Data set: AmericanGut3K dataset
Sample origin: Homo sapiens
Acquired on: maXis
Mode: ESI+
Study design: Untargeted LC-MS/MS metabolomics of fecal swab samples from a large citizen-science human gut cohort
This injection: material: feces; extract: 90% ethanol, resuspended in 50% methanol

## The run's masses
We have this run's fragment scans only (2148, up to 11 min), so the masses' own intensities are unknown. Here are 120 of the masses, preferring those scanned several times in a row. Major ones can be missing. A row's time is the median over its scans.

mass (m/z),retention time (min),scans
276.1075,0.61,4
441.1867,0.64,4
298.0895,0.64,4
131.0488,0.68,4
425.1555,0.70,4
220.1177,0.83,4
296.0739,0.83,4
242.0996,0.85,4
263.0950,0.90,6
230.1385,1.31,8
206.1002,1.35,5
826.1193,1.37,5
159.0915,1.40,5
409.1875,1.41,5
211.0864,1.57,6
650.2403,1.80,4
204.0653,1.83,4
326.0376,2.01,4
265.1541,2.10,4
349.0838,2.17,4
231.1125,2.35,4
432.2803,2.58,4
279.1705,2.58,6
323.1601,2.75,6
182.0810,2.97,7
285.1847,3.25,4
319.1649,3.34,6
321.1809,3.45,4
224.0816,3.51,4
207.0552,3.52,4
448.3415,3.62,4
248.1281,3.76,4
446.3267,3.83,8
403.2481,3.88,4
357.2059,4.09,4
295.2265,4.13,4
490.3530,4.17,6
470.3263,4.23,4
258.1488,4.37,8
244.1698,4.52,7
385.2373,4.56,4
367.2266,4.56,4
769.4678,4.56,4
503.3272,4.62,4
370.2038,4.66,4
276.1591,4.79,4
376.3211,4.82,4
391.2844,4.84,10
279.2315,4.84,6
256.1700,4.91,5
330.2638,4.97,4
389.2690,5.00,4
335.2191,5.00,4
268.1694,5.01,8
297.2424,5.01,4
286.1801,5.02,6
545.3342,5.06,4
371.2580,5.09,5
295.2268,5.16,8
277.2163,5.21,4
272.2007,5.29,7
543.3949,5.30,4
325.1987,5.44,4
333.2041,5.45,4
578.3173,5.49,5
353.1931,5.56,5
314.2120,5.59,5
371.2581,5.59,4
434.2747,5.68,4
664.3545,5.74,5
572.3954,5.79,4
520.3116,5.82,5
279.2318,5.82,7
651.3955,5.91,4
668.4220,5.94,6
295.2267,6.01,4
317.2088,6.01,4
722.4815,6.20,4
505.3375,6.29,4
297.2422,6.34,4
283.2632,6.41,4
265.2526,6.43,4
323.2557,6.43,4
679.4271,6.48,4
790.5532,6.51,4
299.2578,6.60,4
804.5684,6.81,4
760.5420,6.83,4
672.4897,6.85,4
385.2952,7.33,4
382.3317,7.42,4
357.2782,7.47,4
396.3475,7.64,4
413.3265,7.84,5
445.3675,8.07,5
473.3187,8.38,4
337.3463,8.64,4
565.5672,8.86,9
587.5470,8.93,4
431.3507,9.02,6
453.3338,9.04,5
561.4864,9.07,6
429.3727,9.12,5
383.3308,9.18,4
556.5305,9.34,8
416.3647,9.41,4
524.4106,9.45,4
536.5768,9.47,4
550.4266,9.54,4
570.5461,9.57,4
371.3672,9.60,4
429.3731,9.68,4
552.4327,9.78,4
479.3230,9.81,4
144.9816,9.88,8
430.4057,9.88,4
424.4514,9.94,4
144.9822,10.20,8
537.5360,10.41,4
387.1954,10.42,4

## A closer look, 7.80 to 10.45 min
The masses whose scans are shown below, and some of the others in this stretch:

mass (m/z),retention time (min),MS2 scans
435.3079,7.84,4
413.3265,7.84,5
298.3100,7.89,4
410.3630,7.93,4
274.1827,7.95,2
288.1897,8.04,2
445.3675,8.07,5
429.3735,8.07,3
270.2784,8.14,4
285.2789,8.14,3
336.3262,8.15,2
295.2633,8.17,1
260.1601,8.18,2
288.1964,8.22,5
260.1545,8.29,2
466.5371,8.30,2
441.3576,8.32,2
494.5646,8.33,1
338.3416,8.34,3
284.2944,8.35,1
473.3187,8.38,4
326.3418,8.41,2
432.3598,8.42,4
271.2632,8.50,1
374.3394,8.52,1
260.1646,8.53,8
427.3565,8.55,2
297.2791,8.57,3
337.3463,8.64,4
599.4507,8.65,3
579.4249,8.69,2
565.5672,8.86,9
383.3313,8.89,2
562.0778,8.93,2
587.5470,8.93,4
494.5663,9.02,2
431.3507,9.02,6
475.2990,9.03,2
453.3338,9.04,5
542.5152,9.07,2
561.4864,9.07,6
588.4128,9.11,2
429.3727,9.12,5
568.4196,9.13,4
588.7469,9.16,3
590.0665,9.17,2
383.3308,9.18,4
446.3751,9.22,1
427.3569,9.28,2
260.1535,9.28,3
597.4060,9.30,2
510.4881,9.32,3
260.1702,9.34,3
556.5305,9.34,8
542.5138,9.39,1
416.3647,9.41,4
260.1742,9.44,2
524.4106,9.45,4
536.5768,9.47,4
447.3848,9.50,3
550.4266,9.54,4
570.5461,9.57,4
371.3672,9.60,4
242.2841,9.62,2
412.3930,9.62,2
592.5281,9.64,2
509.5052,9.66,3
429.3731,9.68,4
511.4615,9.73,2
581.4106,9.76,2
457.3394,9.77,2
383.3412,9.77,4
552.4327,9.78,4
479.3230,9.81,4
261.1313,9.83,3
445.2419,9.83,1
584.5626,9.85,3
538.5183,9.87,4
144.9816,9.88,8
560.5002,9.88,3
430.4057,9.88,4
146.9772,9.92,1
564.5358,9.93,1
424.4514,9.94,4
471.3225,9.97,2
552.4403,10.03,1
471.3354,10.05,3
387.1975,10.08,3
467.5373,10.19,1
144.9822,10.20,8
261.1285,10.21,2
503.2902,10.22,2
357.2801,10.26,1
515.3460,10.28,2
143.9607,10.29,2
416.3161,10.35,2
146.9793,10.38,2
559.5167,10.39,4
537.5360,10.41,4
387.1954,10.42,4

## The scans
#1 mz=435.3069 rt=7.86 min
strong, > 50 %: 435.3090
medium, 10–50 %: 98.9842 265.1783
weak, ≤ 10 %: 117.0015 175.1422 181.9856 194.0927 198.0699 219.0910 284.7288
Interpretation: Best ion formula, uncertain: C24H44NaO5+. Another ion of the same compound would help confirm this.

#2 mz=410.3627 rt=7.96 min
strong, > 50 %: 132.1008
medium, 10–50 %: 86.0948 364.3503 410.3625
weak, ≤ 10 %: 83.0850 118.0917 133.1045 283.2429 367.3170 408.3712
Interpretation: Likely formula C25H47NO3 ([M+H]+, ion C25H48NO3+). (p = 0.99). Likely class: Carboxylic acids and derivatives.
Fragment ions:
  m/z 83.0850 C6H11+
  m/z 132.1008 C6H14NO2+
  m/z 410.3625 precursor

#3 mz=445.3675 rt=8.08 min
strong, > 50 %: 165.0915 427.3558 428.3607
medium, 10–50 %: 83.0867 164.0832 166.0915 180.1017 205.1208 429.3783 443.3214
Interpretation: Composition C29H49O3+; not identified further. (p = 0.94). Likely class: Prenol lipids.
Fragment ions:
  m/z 164.0832 C10H12O2+•
  m/z 165.0915 C10H13O2+
  m/z 427.3558 C29H47O2+ loss of H2O

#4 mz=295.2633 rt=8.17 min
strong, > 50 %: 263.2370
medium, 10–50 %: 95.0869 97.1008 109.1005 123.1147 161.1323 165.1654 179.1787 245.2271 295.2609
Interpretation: Likely formula C19H34O2 ([M+H]+, ion C19H35O2+). (p = 0.74). Likely class: Fatty Acyls.
Fragment ions:
  m/z 97.1008 C7H13+
  m/z 109.1005 C8H13+
  m/z 161.1323 C12H17+
  m/z 179.1787 C13H23+
  m/z 263.2370 C18H31O+ loss of CH4O
  m/z 295.2609 precursor

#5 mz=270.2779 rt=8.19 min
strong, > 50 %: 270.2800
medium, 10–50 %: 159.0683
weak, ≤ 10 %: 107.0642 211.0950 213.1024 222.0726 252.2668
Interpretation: Best ion formula, uncertain: C17H36NO+. A better scan would help confirm this.

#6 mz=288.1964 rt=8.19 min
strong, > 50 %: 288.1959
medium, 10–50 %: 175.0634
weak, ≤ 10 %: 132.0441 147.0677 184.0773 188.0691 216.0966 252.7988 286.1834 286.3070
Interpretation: Best ion formula, uncertain: C18H26NO2+. A better scan would help confirm this.

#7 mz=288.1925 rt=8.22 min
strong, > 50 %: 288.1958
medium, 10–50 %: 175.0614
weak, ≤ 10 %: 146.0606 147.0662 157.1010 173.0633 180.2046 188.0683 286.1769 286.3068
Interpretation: By mass alone: 147.0662 C7H7N4+.

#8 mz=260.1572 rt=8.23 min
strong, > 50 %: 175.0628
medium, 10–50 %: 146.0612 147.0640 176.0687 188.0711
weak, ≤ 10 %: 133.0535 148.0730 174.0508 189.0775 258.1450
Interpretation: Reads as calcium adduct ion (CaC14H24N2+). (p = 0.55)

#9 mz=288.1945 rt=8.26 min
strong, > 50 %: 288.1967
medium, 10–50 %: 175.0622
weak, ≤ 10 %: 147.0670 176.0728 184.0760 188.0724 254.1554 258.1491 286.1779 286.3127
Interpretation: Best ion formula, uncertain: C18H26NO2+.

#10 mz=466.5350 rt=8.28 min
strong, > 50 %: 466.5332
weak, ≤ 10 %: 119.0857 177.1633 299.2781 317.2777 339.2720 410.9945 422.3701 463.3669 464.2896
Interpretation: Best ion formula, uncertain: C32H68N+. A better scan would help confirm this.

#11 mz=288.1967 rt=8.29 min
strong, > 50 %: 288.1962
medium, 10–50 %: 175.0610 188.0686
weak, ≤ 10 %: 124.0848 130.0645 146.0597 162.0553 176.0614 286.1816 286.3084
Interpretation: Best ion formula, uncertain: C18H26NO2+. A better scan would help confirm this.

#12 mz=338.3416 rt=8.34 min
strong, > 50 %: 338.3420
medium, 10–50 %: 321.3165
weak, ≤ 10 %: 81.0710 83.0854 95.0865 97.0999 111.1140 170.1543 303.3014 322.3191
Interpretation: Composition C22H44NO+; not identified further. A better scan would help confirm this.

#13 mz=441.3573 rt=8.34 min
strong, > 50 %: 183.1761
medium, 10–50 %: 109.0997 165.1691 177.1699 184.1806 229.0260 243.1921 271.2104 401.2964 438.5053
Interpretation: Best ion formula, uncertain: C26H49O5+. Another ion of the same compound would help confirm this.

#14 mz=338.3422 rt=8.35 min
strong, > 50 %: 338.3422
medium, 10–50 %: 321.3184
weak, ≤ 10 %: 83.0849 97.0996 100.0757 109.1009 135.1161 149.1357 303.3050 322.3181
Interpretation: Composition C22H44NO+; not identified further. (p = 0.98). Likely class: Fatty Acyls.
Fragment ions:
  m/z 83.0849 C6H11+
  m/z 100.0757 C5H10NO+
  m/z 109.1009 C8H13+
  m/z 135.1161 C10H15+
  m/z 303.3050 C22H39+ loss of H2O + NH3
  m/z 338.3422 precursor

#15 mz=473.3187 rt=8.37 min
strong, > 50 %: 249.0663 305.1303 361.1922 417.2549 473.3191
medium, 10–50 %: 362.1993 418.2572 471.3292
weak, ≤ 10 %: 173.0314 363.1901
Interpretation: Likely formula C29H45O3P ([M+H]+, ion C29H46O3P+). (p = 0.92). Likely class: Benzene and substituted derivatives.
Ranked candidates for C29H45O3P [M+H]+:
  CC(C)(C)c1ccc(OP(C)(=O)Oc2ccc(C(C)(C)C)cc2C(C)(C)C)c(C(C)(C)C)c1 (0.25)
  bis(2,4-ditert-butylphenyl) methyl phosphite, COP(Oc1ccc(C(C)(C)C)cc1C(C)(C)C)Oc1ccc(C(C)(C)C)cc1C(C)(C)C (0.14)
  Cc1cc(C(C)(C)C)c(OP(O)Oc2ccc(C(C)(C)C)cc2C(C)(C)C)c(C(C)(C)C)c1 (0.11)
  something else (0.50)
Fragment ions:
  m/z 249.0663 C13H14O3P+
  m/z 305.1303 C17H22O3P+
  m/z 361.1922 C21H30O3P+
  m/z 362.1993 C21H31O3P+•
  m/z 417.2549 C25H38O3P+ loss of C4H8
  m/z 473.3191 precursor

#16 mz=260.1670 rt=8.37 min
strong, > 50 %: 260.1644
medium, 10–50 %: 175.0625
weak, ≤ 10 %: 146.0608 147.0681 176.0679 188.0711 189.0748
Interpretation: Likely formula C16H21NO2 ([M+H]+, ion C16H22NO2+). (p = 0.78).
Ranked candidates for C16H21NO2 [M+H]+:
  2-heptyl-3-hydroxy-4(1H)-Quinolone, CCCCCCCc1nc2ccccc2c(O)c1O (0.32)
  something else (0.68)
Fragment ions:
  m/z 147.0681 C9H9NO+•
  m/z 175.0625 C10H9NO2+•
  m/z 188.0711 C11H10NO2+ loss of C5H12
  m/z 260.1644 precursor

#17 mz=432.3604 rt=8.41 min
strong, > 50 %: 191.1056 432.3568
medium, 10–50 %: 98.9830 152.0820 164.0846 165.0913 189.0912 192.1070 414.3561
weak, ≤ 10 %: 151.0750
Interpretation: By mass alone: 165.0913 C10H13O2+.

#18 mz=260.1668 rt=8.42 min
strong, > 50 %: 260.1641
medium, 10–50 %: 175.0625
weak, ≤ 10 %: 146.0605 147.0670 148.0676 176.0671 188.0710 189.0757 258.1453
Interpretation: Tentatively 2-heptyl-3-hydroxy-4(1H)-Quinolone, CCCCCCCc1nc2ccccc2c(O)c1O (C16H21NO2, [M+H]+). (p = 0.55).
Ranked candidates for C16H21NO2 [M+H]+:
  2-heptyl-3-hydroxy-4(1H)-Quinolone, CCCCCCCc1nc2ccccc2c(O)c1O (0.55)
  something else (0.45)
Fragment ions:
  m/z 146.0605 C9H8NO+
  m/z 147.0670 C9H9NO+•
  m/z 175.0625 C10H9NO2+•
  m/z 188.0710 C11H10NO2+ loss of C5H12
  m/z 260.1641 precursor

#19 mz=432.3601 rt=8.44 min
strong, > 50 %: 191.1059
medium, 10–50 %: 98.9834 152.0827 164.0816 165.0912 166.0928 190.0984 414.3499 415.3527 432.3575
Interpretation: Precursor loses H2O to 414.3499. By mass alone: 165.0912 C10H13O2+. Formula candidates: C24H51NO3P+ 0.39.

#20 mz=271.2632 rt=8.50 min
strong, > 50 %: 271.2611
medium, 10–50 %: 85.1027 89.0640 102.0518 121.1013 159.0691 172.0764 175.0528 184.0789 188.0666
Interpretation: Best ion formula, uncertain: C17H35O2+. A better scan would help confirm this.

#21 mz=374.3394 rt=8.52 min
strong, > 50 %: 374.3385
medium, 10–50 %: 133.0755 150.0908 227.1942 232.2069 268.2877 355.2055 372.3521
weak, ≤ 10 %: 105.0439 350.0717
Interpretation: Best ion formula, uncertain: C23H45NNaO+. Another ion of the same compound would help confirm this.

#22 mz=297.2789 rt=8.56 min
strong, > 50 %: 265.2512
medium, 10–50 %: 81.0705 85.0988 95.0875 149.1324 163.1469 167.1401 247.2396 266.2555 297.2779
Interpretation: Likely formula C19H36O2 ([M+H]+, ion C19H37O2+).

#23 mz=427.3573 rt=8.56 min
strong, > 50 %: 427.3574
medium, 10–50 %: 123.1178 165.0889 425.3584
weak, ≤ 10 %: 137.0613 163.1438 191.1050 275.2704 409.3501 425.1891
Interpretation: Best ion formula, uncertain: C29H47O2+.

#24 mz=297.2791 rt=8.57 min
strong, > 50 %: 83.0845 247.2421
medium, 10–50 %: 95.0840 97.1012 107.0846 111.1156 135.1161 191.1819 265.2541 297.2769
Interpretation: Composition C19H37O2+; not identified further.

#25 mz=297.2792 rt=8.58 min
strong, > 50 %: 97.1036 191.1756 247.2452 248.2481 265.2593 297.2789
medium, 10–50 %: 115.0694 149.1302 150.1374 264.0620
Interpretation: Best ion formula, uncertain: C19H37O2+. Some main peaks are unassigned, so the spectrum may be mixed.

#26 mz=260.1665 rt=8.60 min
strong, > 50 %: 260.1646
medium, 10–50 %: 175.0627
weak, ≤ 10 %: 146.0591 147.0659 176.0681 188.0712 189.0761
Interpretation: Tentatively 2-heptyl-3-hydroxy-4(1H)-Quinolone, CCCCCCCc1nc2ccccc2c(O)c1O (C16H21NO2, [M+H]+). (p = 0.55).
Ranked candidates for C16H21NO2 [M+H]+:
  2-heptyl-3-hydroxy-4(1H)-Quinolone, CCCCCCCc1nc2ccccc2c(O)c1O (0.55)
  something else (0.45)
Fragment ions:
  m/z 146.0591 C9H8NO+
  m/z 175.0627 C10H9NO2+•
  m/z 260.1646 precursor

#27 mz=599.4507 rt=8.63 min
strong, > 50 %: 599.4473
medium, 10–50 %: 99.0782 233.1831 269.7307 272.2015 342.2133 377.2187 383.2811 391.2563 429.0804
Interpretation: Best ion formula, uncertain: C34H63O8+. A better scan would help confirm this.

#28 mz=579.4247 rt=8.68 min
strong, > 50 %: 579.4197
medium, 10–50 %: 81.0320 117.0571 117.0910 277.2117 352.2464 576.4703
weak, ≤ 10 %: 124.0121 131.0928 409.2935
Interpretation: By mass alone: 117.0910 C6H13O2+.

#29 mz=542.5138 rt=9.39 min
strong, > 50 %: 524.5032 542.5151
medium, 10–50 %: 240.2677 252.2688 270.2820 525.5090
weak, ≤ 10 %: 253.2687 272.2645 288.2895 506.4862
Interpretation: Likely formula C33H67NO4 ([M+H]+, ion C33H68NO4+). (p = 0.95). Likely class: Sphingolipids.
Fragment ions:
  m/z 240.2677 C16H34N+
  m/z 252.2688 C17H34N+
  m/z 288.2895 C17H38NO2+
  m/z 524.5032 C33H66NO3+ loss of H2O
  m/z 542.5151 precursor

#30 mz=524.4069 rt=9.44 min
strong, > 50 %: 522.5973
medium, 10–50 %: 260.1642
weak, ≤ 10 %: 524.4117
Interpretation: Best ion formula, uncertain: C27H59NO6P+. Some main peaks are unassigned, so the spectrum may be mixed.

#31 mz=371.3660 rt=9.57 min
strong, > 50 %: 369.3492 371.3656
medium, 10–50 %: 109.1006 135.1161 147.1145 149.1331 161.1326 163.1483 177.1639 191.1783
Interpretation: Composition C27H47+; not identified further.

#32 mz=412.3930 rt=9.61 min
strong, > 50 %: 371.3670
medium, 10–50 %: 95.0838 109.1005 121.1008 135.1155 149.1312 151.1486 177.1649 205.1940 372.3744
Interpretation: Best ion formula, uncertain: C29H50N+. (p = 0.50).
Fragment ions:
  m/z 109.1005 C8H13+
  m/z 121.1008 C9H13+
  m/z 149.1312 C11H17+
  m/z 151.1486 C11H19+
  m/z 205.1940 C15H25+
  m/z 371.3670 C27H47+ loss of C2H3N
  m/z 372.3744 C27H48+•

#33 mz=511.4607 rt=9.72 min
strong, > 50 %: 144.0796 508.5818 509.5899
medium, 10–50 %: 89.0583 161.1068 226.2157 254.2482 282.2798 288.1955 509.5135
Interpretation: Composition C34H59N2O+; not identified further. A better scan would help confirm this. Some main peaks are unassigned, so the spectrum may be mixed.

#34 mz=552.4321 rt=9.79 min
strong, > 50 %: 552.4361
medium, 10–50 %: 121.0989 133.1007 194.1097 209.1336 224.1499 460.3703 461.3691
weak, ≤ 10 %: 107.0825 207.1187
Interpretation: Precursor loses C3H9NO2 to 461.3691. By mass alone: 133.1007 C10H13+.

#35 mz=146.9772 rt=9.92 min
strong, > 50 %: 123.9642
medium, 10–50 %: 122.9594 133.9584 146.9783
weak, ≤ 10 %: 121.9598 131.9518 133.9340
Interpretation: Reads as inorganic or metal-containing ion. (p = 0.80)

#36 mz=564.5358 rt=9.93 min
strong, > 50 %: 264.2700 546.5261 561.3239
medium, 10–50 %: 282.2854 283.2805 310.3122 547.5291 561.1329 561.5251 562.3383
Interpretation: Composition C36H70NO3+; not identified further.

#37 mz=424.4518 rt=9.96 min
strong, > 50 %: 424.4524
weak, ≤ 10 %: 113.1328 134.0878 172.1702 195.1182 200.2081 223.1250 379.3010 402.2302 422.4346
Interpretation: Best ion formula, uncertain: C28H58NO+. A better scan would help confirm this.

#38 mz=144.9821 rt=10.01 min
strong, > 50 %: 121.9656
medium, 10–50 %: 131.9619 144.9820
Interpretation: Reads as inorganic or metal-containing ion. (p = 0.80)

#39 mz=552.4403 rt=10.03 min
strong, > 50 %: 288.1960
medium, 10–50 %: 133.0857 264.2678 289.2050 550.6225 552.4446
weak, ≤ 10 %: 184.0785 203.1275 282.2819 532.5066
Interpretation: Best ion formula, uncertain: C36H58NO3+. (p = 0.80).
Fragment ions:
  m/z 264.2678 C18H34N+
  m/z 288.1960 C18H26NO2+
  m/z 552.4446 precursor

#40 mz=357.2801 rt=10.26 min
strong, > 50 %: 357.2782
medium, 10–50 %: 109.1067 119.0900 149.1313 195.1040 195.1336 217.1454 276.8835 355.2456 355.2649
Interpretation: Composition C24H37O2+; not identified further. A better scan would help confirm this.

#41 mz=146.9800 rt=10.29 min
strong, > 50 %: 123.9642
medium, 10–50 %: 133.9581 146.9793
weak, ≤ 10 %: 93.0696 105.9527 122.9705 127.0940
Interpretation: Reads as inorganic or metal-containing ion. (p = 0.80)

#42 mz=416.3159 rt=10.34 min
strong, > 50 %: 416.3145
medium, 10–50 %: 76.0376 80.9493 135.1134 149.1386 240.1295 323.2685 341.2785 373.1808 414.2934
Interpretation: Best ion formula, uncertain: C26H42NO3+.

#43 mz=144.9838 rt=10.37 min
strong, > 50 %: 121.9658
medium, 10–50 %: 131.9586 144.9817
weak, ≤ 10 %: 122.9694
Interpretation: Reads as inorganic or metal-containing ion. (p = 0.80)

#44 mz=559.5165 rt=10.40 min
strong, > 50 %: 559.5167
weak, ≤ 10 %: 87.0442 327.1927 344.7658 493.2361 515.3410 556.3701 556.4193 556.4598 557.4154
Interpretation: Best ion formula, uncertain: C34H68N2NaO2+. Another ion of the same compound would help confirm this.

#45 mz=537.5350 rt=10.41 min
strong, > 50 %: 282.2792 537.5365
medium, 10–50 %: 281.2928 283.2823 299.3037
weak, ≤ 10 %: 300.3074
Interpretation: Likely formula C34H68N2O2 ([M+H]+, ion C34H69N2O2+). A better scan would help confirm this. (p = 0.93).
Ranked candidates for C34H68N2O2 [M+H]+:
  N-[2-(hexadecanoylamino)ethyl]hexadecanamide, CCCCCCCCCCCCCCCC(=O)NCCNC(=O)CCCCCCCCCCCCCCC (0.45)
  something else (0.55)
Fragment ions:
  m/z 282.2792 C18H36NO+
  m/z 537.5365 precursor

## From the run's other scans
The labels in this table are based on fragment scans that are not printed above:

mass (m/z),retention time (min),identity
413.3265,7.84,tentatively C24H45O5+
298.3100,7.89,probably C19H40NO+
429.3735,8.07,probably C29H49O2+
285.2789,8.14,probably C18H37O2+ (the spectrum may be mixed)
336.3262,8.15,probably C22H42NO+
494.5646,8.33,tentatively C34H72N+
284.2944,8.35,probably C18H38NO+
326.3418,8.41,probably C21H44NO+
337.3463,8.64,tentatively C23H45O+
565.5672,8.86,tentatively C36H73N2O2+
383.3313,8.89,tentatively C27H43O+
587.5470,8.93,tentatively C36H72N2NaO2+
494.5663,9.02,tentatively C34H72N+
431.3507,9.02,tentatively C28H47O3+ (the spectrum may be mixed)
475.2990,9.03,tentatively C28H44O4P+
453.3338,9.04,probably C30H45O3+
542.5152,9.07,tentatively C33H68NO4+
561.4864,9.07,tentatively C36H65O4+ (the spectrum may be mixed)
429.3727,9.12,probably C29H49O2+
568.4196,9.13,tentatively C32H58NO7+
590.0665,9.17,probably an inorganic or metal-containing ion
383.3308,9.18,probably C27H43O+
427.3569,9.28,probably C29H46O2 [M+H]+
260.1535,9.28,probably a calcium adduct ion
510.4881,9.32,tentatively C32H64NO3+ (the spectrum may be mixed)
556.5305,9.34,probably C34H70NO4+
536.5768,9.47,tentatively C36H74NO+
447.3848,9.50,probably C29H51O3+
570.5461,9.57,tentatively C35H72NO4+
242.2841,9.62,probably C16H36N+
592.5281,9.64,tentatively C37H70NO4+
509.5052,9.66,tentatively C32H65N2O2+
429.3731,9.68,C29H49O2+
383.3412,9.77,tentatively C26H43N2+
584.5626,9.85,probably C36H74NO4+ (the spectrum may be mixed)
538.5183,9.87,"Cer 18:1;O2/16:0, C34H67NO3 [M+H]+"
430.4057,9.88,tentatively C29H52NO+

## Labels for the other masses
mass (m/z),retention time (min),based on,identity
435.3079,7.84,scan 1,tentatively C24H44NaO5+
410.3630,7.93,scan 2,probably C25H47NO3 [M+H]+
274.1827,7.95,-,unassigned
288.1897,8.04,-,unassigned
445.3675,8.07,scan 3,C29H49O3+
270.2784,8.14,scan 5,tentatively C17H36NO+
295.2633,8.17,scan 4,probably C19H34O2 [M+H]+
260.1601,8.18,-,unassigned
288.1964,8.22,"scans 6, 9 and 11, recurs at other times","tentatively C18H26NO2+ (perhaps background, or a peak's tail)"
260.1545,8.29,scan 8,probably a calcium adduct ion
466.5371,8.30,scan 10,tentatively C32H68N+
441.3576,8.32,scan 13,tentatively C26H49O5+
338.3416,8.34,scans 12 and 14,probably C22H44NO+
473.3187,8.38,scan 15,probably C29H45O3P [M+H]+
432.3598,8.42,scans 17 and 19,unassigned
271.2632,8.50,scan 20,tentatively C17H35O2+
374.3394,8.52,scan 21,tentatively C23H45NNaO+
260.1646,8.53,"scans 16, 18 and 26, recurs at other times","tentatively 2-heptyl-3-hydroxy-4(1H)-Quinolone, C16H21NO2 [M+H]+ (perhaps background, or a peak's tail)"
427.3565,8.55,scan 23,tentatively C29H47O2+
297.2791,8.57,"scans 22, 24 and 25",probably C19H36O2 [M+H]+
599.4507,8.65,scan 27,tentatively C34H63O8+
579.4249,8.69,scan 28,unassigned
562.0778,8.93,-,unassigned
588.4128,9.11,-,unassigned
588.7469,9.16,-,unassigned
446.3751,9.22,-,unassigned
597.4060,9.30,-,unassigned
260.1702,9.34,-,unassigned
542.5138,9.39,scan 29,probably C33H67NO4 [M+H]+
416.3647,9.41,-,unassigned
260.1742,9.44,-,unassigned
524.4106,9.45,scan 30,tentatively C27H59NO6P+ (the spectrum may be mixed)
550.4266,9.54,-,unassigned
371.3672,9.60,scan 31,probably C27H47+
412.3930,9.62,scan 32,tentatively C29H50N+
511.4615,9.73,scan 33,probably C34H59N2O+ (the spectrum may be mixed)
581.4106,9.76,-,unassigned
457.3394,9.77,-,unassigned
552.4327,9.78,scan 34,unassigned
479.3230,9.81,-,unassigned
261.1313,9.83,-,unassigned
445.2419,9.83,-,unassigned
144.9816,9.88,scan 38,probably an inorganic or metal-containing ion
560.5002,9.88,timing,probably [M+Na]+ of the molecule that gives 538.5183 (Cer 18:1;O2/16:0)
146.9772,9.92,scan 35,probably an inorganic or metal-containing ion
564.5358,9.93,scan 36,probably C36H70NO3+
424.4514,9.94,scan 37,tentatively C28H58NO+
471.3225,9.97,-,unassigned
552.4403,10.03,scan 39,tentatively C36H58NO3+
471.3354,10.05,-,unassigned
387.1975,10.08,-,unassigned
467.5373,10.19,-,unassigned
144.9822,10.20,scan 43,probably an inorganic or metal-containing ion
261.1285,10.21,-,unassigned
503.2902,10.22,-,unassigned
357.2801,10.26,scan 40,probably C24H37O2+
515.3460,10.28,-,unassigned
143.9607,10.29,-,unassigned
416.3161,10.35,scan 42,tentatively C26H42NO3+
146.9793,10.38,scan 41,probably an inorganic or metal-containing ion
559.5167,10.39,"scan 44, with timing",probably [M+Na]+ of the molecule that gives 537.5360 (C34H68N2O2)
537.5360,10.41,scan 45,probably C34H68N2O2 [M+H]+
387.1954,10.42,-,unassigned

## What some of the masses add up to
- At 9.87 min, 2 masses probably come from one molecule, Cer 18:1;O2/16:0 (C34H67NO3): 538.5183 [M+H]+ and 560.5002 [M+Na]+.
- At 10.41 min, 2 masses probably come from one molecule, C34H68N2O2: 537.5360 [M+H]+ and 559.5167 [M+Na]+.